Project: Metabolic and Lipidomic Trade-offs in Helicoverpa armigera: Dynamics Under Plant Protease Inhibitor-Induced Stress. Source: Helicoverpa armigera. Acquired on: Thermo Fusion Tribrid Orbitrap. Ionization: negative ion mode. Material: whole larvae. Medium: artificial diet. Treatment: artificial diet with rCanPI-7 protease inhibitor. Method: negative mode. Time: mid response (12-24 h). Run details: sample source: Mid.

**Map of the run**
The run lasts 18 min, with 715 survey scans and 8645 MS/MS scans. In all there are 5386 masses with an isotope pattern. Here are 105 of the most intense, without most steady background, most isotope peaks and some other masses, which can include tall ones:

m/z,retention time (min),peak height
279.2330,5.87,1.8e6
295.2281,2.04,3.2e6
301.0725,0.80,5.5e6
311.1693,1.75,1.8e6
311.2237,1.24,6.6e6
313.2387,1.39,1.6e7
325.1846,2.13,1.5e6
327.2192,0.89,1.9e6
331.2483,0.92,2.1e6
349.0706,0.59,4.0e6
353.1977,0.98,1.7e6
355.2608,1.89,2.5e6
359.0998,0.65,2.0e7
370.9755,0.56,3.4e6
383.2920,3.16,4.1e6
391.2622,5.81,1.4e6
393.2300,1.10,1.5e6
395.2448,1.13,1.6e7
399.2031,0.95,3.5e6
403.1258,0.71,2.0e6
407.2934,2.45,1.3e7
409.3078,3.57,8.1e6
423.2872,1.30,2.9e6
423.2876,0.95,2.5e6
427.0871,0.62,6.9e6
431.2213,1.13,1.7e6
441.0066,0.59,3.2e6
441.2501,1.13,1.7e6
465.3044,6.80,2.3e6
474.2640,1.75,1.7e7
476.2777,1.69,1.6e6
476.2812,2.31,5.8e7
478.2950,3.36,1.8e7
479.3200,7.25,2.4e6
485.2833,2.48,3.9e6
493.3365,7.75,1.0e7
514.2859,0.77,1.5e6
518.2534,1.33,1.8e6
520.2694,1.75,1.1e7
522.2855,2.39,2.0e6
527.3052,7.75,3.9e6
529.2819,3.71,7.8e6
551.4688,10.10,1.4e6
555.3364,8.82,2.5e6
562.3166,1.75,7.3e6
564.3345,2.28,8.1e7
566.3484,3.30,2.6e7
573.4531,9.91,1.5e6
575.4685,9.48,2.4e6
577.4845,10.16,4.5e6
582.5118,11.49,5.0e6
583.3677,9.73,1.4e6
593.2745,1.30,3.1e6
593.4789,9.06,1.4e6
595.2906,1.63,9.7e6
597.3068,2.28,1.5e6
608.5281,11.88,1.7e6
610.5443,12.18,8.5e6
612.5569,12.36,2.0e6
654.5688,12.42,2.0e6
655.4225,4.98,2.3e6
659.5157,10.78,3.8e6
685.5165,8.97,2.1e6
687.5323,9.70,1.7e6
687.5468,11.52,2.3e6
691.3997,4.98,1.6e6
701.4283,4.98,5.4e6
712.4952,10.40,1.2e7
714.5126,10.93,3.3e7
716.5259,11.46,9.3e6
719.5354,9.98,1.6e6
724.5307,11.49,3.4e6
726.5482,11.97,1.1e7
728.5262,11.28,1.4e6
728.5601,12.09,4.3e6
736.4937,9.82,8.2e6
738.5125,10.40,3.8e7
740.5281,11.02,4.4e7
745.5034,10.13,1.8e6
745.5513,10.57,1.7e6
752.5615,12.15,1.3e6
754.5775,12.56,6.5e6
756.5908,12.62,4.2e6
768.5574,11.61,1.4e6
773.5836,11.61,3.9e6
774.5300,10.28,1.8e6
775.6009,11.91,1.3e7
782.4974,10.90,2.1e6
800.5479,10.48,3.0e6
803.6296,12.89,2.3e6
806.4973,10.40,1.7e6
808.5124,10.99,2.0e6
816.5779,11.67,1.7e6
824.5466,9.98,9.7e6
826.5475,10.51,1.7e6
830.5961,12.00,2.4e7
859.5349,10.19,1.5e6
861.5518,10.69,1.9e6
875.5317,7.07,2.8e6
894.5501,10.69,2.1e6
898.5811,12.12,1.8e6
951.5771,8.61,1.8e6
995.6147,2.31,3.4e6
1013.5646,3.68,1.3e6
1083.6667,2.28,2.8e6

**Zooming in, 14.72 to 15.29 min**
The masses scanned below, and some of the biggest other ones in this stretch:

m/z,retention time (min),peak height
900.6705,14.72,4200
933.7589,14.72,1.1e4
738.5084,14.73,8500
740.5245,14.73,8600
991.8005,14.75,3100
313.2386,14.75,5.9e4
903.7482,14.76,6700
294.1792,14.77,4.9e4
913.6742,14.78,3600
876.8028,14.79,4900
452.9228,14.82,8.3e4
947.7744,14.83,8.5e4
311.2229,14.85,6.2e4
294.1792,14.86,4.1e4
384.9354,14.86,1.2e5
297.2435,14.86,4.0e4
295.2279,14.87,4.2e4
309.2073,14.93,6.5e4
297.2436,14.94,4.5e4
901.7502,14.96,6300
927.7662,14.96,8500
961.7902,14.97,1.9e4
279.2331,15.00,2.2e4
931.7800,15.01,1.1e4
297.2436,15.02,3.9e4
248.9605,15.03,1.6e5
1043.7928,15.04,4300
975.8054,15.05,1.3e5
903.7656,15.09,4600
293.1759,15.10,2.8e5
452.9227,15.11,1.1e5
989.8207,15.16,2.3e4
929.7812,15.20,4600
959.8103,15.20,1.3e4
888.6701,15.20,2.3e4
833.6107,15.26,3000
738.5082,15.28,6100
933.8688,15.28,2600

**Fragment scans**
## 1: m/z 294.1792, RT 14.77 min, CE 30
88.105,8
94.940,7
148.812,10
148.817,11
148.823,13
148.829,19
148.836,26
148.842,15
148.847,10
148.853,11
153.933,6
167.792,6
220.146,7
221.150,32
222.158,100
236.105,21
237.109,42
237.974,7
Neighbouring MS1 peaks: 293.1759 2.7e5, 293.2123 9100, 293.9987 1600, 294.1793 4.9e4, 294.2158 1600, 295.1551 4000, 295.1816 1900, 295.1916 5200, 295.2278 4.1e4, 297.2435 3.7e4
The ion is C17H25O4-. The selected precursor is its M+1 isotope peak.

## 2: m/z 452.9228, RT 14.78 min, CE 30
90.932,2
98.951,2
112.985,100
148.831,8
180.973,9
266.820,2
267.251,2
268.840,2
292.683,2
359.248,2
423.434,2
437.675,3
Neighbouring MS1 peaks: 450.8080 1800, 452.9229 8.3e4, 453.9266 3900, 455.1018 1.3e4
Likely salt cluster ion: C7H7O14Na6-. Estimated probability 0.96.

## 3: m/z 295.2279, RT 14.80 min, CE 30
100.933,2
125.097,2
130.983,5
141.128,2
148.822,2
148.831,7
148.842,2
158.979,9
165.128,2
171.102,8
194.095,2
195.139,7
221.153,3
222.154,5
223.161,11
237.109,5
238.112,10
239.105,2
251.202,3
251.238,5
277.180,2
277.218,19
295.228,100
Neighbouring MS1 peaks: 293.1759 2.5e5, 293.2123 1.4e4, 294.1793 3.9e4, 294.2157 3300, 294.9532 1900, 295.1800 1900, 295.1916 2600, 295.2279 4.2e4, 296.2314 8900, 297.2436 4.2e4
The ion is C18H31O3-.

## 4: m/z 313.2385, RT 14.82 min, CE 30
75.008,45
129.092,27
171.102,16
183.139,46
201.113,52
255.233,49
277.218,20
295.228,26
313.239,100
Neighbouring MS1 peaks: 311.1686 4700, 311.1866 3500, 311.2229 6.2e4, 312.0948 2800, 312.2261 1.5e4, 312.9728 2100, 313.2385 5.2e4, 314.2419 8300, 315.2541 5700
Probably FA 18:1;O2, C18H34O4, as [M-H]-. Estimated probability 0.79.
Peaks: 313.239 = C18H33O4- precursor | 295.228 = C18H31O3- (H2O lost) | 277.218 = C18H29O2- (2 H2O lost) | 255.233 = C16H31O2- (C2H2O2 lost) | 201.113 = C10H17O4- (C8H16 lost) | 183.139 = C11H19O2- (C7H14O2 lost) | 171.102 = C9H15O3- (C9H18O lost) | 129.092 = C7H13O2- (C11H20O2 lost) | 75.008 = C2H3O3-

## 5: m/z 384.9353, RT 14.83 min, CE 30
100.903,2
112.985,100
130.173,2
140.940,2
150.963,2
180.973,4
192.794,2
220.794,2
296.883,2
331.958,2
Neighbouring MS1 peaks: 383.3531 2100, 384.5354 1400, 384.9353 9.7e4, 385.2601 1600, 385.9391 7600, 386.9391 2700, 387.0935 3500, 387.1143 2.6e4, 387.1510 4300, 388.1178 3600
Likely salt cluster ion: C6O6F9Na2-. Estimated probability 0.84.

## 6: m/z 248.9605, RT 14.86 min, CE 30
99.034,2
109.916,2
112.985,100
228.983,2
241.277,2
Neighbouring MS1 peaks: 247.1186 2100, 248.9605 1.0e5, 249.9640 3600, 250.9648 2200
Likely inorganic or metal-containing ion. Estimated probability 0.65.

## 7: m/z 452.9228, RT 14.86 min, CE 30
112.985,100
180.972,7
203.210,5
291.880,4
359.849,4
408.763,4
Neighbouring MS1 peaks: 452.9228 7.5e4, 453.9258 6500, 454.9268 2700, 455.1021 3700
Likely inorganic or metal-containing ion. Estimated probability 0.65.

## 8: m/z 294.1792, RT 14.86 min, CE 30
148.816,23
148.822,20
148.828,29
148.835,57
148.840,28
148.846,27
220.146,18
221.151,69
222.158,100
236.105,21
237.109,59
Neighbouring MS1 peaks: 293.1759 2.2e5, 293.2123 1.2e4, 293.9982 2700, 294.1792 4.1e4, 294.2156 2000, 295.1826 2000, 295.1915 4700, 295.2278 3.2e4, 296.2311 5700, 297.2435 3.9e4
The ion is C17H25O4-. The selected precursor is its M+1 isotope peak.

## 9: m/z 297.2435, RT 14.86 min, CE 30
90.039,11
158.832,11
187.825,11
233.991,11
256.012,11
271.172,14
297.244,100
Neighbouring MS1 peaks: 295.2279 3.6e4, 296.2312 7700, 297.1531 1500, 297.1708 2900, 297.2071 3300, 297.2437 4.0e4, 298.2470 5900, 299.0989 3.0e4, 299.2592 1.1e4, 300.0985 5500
Ion formula probably C18H33O3-.

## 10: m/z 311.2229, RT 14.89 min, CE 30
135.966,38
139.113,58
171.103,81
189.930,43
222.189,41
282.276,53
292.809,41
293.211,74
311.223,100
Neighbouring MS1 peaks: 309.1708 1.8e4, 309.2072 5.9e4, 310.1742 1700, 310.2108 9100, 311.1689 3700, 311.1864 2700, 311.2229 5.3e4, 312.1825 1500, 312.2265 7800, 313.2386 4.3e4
The ion is C18H31O4-.

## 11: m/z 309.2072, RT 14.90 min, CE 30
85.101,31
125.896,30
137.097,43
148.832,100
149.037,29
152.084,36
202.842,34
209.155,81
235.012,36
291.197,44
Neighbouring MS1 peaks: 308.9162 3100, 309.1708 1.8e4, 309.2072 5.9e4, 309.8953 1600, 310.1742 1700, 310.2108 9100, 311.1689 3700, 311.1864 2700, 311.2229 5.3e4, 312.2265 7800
Ion formula probably C18H29O4-.

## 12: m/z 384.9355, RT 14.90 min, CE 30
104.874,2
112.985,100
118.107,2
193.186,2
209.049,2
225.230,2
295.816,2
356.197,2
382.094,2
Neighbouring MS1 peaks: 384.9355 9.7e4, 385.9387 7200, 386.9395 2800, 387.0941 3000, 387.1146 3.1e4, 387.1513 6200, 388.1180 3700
Likely inorganic or metal-containing ion. Estimated probability 0.65.

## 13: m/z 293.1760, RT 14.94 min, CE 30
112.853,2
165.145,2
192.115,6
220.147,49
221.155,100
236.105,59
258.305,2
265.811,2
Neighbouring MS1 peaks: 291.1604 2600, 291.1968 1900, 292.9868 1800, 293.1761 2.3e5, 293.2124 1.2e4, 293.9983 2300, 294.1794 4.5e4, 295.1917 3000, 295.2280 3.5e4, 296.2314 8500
Precursor ion composition C17H25O4-; no structure assigned.
Peaks: 236.105 = C13H16O4-• | 221.155 = C14H21O2- (C3H4O2 lost) | 220.147 = C14H20O2-•

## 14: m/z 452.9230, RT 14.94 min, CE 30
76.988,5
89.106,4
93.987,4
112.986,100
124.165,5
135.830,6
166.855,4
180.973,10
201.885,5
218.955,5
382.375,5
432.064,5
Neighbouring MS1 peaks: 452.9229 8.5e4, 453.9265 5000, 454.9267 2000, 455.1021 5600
Likely inorganic or metal-containing ion. Estimated probability 0.65.

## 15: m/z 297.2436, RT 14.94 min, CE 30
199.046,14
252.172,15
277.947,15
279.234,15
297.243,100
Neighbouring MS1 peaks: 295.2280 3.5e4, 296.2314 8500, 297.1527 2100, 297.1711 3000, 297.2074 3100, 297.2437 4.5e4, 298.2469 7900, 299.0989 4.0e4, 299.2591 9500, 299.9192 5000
The ion is C18H33O3-.

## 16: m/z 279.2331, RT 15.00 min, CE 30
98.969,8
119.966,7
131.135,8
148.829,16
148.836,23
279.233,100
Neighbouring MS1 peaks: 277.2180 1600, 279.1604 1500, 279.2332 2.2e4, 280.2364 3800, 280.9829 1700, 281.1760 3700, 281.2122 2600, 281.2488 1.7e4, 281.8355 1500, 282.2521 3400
Ion formula probably C18H31O2-.

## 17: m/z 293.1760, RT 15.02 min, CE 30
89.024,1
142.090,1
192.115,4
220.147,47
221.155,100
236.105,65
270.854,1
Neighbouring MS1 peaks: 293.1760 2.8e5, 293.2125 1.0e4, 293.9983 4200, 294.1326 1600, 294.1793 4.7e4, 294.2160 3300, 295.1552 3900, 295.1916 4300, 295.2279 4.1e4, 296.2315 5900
Formula only (level 4): ion C17H25O4-; adduct uncertain.
Peaks: 236.105 = C13H16O4-• | 221.155 = C14H21O2- (C3H4O2 lost) | 220.147 = C14H20O2-•

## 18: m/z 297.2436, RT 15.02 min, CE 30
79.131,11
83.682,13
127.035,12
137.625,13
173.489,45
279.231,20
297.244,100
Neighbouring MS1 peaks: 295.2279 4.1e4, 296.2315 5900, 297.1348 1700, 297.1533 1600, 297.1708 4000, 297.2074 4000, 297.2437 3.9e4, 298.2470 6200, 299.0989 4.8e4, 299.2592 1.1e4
The ion is C18H33O3-. A better scan would help confirm this.

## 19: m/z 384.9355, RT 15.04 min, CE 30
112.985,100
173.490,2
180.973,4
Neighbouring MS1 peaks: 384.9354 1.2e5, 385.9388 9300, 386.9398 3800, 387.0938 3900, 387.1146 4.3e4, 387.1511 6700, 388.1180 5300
Likely salt cluster ion: C6O6F9Na2-. Estimated probability 0.96.

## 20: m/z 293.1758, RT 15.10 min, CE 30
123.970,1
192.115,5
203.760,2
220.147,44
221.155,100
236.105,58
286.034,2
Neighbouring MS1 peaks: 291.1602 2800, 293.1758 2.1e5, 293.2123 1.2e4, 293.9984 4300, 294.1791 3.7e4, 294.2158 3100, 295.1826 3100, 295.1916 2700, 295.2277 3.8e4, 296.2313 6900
Formula only (level 4): ion C17H25O4-; adduct uncertain.
Peaks: 236.105 = C13H16O4-• | 221.155 = C14H21O2- (C3H4O2 lost) | 220.147 = C14H20O2-•

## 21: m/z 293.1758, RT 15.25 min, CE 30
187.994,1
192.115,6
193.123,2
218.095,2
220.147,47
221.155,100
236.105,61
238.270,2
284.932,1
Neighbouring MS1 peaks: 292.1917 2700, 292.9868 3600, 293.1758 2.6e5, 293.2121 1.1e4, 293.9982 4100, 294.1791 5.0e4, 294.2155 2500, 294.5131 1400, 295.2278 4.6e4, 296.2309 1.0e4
The ion is best explained as C17H25O4-.
Peaks: 236.105 = C13H16O4-• | 221.155 = C14H21O2- (C3H4O2 lost) | 220.147 = C14H20O2-•

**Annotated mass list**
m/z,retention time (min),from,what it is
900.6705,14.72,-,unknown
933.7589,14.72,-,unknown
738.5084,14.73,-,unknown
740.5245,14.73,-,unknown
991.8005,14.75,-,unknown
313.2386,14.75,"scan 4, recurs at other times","likely FA 18:1;O2, C18H34O4 [M-H]- (perhaps background, or a peak's tail)"
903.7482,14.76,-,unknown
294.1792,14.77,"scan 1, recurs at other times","perhaps an isotope peak of C17H25O4- (perhaps background, or a peak's tail)"
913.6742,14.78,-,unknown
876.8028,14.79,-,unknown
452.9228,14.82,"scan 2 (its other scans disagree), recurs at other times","probably a salt cluster ion (perhaps background, or a peak's tail)"
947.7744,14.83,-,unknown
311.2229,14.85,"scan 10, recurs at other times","probably C18H31O4- (perhaps background, or a peak's tail)"
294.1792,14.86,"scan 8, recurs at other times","perhaps an isotope peak of C17H25O4- (perhaps background, or a peak's tail)"
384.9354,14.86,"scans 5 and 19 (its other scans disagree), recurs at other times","probably a salt cluster ion (perhaps background, or a peak's tail)"
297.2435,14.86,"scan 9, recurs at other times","tentatively C18H33O3- (perhaps background, or a peak's tail)"
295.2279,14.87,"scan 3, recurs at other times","probably C18H31O3- (perhaps background, or a peak's tail)"
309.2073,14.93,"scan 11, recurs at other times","tentatively C18H29O4- (perhaps background, or a peak's tail)"
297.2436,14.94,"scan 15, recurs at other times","probably C18H33O3- (perhaps background, or a peak's tail)"
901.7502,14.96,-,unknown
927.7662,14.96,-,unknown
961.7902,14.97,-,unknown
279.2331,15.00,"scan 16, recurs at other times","tentatively C18H31O2- (perhaps background, or a peak's tail)"
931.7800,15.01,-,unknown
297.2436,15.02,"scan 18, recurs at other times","probably C18H33O3- (perhaps background, or a peak's tail)"
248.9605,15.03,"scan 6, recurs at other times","probably an inorganic or metal-containing ion (perhaps background, or a peak's tail)"
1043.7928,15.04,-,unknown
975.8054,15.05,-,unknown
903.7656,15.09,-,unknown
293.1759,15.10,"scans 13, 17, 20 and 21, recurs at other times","C17H25O4- (perhaps background, or a peak's tail)"
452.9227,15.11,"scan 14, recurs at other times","probably an inorganic or metal-containing ion (perhaps background, or a peak's tail)"
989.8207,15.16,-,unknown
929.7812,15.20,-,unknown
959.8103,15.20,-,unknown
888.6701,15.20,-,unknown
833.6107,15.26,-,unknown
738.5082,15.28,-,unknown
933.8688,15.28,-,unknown